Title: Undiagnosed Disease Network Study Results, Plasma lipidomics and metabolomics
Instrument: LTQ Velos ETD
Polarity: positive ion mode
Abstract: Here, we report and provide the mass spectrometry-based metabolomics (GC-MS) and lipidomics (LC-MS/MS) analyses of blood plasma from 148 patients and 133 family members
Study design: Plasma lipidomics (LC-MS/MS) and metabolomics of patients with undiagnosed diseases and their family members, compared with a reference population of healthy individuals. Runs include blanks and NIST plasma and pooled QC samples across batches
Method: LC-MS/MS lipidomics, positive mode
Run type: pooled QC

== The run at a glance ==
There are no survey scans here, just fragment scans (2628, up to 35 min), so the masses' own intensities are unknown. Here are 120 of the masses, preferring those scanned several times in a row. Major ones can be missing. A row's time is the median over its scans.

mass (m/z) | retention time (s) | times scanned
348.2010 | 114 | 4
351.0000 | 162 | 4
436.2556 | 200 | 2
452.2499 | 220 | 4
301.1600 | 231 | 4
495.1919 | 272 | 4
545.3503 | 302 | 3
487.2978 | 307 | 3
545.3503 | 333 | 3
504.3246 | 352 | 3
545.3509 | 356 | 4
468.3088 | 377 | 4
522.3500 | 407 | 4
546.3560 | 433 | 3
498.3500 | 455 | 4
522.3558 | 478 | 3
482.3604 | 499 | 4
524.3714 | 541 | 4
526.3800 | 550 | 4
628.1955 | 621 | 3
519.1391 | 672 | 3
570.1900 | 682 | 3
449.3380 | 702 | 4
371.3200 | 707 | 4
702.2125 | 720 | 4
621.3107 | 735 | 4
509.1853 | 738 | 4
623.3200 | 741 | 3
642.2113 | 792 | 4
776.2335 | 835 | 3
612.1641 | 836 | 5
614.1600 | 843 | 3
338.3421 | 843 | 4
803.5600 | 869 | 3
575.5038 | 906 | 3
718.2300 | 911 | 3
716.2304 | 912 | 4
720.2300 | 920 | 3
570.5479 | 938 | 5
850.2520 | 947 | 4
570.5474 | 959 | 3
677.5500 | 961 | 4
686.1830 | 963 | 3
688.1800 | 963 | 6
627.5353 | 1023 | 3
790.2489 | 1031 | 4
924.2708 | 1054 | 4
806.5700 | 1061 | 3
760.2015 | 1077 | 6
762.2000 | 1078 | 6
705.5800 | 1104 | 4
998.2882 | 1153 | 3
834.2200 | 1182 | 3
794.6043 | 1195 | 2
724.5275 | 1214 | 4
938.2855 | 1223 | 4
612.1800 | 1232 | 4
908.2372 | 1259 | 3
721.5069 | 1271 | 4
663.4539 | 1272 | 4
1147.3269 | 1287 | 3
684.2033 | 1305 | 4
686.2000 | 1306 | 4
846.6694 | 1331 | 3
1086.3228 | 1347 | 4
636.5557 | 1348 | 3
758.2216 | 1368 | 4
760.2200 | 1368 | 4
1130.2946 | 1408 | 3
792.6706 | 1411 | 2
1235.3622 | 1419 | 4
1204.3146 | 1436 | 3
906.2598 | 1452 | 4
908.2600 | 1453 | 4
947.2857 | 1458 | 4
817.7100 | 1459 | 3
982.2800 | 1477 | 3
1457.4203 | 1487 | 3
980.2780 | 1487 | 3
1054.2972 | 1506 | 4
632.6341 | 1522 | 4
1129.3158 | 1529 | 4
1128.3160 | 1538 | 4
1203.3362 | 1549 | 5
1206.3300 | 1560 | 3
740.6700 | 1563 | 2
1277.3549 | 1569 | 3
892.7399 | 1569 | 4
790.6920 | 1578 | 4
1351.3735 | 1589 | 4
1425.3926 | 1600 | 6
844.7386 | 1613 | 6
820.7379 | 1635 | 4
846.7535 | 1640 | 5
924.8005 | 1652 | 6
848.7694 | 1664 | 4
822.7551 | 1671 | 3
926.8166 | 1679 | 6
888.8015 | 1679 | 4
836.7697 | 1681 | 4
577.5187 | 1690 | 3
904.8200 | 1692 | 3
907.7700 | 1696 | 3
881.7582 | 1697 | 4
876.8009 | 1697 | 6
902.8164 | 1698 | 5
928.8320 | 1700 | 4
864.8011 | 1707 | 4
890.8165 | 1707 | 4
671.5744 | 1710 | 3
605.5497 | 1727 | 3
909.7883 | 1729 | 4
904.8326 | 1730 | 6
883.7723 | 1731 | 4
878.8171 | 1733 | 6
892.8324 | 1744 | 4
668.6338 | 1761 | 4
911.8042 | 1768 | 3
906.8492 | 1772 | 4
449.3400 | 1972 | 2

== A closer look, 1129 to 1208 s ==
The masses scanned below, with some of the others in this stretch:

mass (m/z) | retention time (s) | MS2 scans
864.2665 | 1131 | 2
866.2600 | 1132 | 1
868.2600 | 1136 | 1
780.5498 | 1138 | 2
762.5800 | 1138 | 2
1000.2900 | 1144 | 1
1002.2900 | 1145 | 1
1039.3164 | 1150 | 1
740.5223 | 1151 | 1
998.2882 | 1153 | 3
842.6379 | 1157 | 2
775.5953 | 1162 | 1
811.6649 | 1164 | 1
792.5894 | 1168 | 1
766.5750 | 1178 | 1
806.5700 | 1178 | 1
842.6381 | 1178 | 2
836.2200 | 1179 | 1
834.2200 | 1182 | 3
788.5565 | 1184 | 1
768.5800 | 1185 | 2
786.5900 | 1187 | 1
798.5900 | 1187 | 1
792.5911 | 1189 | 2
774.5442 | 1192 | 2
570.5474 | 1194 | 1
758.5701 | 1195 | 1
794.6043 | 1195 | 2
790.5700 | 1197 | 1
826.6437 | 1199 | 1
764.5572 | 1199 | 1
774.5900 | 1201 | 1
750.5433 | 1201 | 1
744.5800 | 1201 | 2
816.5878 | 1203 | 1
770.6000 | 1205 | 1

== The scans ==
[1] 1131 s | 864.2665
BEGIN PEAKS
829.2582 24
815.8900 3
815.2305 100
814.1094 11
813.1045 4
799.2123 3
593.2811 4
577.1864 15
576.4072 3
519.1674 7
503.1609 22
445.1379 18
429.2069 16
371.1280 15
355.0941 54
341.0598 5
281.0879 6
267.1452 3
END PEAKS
Reads as siloxane background ion. This scan alone may not settle the call. (p = 0.93)

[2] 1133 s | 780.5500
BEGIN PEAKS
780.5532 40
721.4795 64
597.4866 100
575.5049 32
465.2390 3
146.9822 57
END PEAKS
Ion C42H80NNaO8P+, likely [M+Na]+ of C42H80NO8P; structure open. (p = 0.83). Likely class: Glycerophospholipids.
Peaks: 146.9822 C2H5NaO4P+ | 575.5049 C37H67O4+ | 721.4795 C39H71NaO8P+ loss of C3H9N | 780.5532 C42H80NNaO8P+ (precursor)

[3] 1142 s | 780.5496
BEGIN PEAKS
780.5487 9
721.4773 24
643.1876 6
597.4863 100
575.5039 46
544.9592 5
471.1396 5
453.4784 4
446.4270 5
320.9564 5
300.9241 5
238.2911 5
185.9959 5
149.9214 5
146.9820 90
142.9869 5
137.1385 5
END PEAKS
Ion C42H80NNaO8P+, likely [M+Na]+ of C42H80NO8P; structure open. (p = 0.81).
Peaks: 142.9869 C3H5NaO3P+ | 146.9820 C2H5NaO4P+ | 185.9959 C6H5NO4P+ | 721.4773 C39H71NaO8P+ loss of C3H9N | 780.5487 C42H80NNaO8P+ (precursor)

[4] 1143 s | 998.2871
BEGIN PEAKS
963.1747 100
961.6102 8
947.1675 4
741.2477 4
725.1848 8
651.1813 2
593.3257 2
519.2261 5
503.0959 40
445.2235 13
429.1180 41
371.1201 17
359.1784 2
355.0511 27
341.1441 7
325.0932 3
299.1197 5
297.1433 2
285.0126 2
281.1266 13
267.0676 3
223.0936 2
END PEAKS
Reads as siloxane background ion. This scan alone may not settle the call. (p = 0.93)

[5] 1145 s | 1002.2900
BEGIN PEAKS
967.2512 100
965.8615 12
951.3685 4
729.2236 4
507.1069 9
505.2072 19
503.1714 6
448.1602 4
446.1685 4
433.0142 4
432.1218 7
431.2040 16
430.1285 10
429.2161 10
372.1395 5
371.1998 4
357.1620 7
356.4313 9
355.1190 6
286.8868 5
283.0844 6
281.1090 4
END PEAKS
Reads as siloxane background ion. This scan alone may not settle the call. (p = 0.89)

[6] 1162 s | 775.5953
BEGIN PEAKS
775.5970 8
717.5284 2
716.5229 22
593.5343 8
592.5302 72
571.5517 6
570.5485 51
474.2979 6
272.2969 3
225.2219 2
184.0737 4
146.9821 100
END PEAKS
Best ion formula, uncertain: C42H84N2O8P+. This scan alone may not settle the call. (p = 0.80).
Peaks: 474.2979 C24H45NO6P+ | 592.5302 C37H70NO4+ | 716.5229 C39H75NO8P+ loss of C3H9N | 775.5970 C42H84N2O8P+ (precursor)

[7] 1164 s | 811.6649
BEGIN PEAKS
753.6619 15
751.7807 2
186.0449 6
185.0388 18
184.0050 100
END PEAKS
Best ion formula, uncertain: C47H92N2O6P+. This scan alone may not settle the call.

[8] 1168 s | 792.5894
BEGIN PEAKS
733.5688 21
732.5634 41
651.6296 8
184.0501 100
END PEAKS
Likely the lipid PC 38:4 (C46H84NO8P, [M+H-H2O]+). (p = 0.79)

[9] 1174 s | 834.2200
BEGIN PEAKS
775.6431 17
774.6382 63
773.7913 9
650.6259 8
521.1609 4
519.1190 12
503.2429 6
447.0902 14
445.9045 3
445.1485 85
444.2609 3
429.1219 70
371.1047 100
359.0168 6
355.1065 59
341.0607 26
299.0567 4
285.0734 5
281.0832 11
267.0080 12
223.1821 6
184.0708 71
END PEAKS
Reads as siloxane background ion. This scan alone may not settle the call. (p = 0.93)

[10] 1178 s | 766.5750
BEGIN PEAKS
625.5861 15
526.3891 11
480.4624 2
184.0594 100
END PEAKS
Best ion formula, uncertain: C44H81NO7P+.

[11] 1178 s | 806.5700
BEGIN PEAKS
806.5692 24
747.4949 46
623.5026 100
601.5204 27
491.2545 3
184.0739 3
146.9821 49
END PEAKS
Likely the lipid PC 36:3 (C44H82NO8P, [M+Na]+). (p = 0.83).
Peaks: 146.9821 C2H5NaO4P+ | 747.4949 C41H73NaO8P+ loss of C3H9N | 806.5692 C44H82NNaO8P+ (precursor)

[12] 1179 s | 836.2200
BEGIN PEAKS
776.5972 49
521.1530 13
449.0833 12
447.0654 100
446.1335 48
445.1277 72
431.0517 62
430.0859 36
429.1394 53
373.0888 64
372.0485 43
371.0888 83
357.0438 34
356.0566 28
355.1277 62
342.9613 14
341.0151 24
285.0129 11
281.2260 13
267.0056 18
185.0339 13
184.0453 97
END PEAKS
Reads as siloxane background ion. This scan alone may not settle the call. (p = 0.93)

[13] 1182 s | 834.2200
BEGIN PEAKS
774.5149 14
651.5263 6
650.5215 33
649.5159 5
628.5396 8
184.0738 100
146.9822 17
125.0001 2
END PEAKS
Reads as siloxane background ion. This scan alone may not settle the call. (p = 0.93)

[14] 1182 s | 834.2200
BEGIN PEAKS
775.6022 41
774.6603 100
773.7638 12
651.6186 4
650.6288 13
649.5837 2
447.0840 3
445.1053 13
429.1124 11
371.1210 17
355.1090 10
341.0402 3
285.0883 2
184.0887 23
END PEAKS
Reads as siloxane background ion. This scan alone may not settle the call. (p = 0.93)

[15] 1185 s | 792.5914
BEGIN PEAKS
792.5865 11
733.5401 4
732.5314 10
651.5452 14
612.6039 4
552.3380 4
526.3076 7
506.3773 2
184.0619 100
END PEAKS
Best ion formula, uncertain: C46H83NO7P+.

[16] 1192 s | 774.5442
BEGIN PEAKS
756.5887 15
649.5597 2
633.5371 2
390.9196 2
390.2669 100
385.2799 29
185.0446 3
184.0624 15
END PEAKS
Best ion formula, uncertain: C45H77NO7P+. This scan alone may not settle the call. (p = 0.77)

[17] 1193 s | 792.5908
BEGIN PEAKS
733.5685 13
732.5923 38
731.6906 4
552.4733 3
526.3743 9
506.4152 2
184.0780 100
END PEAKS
Best ion formula, uncertain: C46H83NO7P+. Much of the strong signal is not assigned to this ion.

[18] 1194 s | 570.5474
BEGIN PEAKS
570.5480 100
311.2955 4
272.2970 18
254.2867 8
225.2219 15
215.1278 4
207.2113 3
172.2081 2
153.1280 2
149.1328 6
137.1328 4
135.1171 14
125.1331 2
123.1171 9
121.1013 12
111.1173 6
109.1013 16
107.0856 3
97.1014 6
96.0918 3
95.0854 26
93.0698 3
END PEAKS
Best ion formula, uncertain: C35H72NO4+. This scan alone may not settle the call. (p = 0.69).
Peaks: 93.0698 C7H9+ | 95.0854 C7H11+ | 97.1014 C7H13+ | 107.0856 C8H11+ | 109.1013 C8H13+ | 111.1173 C8H15+ | 121.1013 C9H13+ | 123.1171 C9H15+ | 125.1331 C9H17+ | 135.1171 C10H15+ | 137.1328 C10H17+ | 149.1328 C11H17+ | 153.1280 C10H17O+ | 207.2113 C15H27+ | 215.1278 C11H19O4+ | 225.2219 C15H29O+ | 311.2955 C20H39O2+ | 570.5480 C35H72NO4+ (precursor)

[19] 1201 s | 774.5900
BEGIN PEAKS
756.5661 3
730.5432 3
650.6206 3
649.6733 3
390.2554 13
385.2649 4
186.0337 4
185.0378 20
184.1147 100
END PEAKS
Best ion formula, uncertain: C46H80NO8+. This scan alone may not settle the call. Much of the strong signal is not assigned to this ion.

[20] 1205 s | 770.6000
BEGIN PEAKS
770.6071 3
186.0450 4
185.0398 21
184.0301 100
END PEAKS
Best ion formula, uncertain: C44H83NO7P+. The selected precursor is its M+2 isotope peak. (p = 0.52)

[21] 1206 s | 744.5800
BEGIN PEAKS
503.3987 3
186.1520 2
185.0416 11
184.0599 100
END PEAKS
Best ion formula, uncertain: C42H81NO7P+. The selected precursor is its M+2 isotope peak. (p = 0.51)

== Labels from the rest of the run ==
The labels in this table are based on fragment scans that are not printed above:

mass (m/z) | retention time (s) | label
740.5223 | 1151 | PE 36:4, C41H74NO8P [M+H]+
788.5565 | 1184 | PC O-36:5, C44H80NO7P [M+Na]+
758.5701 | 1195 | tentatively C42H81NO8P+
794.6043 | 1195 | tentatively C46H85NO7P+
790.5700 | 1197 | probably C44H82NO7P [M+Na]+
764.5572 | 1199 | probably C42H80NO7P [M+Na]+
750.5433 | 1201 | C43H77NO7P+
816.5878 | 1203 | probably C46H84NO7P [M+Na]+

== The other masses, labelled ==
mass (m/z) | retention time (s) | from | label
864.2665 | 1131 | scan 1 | probably a siloxane background ion
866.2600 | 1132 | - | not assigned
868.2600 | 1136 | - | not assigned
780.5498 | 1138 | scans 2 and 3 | probably C42H80NO8P [M+Na]+
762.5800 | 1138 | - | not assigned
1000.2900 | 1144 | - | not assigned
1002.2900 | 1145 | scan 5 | probably a siloxane background ion
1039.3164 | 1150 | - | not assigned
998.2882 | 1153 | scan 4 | probably a siloxane background ion
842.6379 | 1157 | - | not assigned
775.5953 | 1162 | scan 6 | tentatively C42H84N2O8P+
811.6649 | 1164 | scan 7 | tentatively C47H92N2O6P+
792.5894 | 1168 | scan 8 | likely PC 38:4, C46H84NO8P [M+H-H2O]+
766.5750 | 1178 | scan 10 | tentatively C44H81NO7P+
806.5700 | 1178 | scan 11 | likely PC 36:3, C44H82NO8P [M+Na]+
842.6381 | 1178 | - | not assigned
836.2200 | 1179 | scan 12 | probably a siloxane background ion
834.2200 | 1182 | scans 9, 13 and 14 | probably a siloxane background ion
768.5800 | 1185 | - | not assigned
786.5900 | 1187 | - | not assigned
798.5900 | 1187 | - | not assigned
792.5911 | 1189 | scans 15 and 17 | tentatively C46H83NO7P+
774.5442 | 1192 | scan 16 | tentatively C45H77NO7P+
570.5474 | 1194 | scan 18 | tentatively C35H72NO4+
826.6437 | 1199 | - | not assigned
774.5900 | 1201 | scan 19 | tentatively C46H80NO8+ (the spectrum may be mixed)
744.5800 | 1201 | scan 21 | perhaps an isotope peak of C42H81NO7P+
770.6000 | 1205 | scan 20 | perhaps an isotope peak of C44H83NO7P+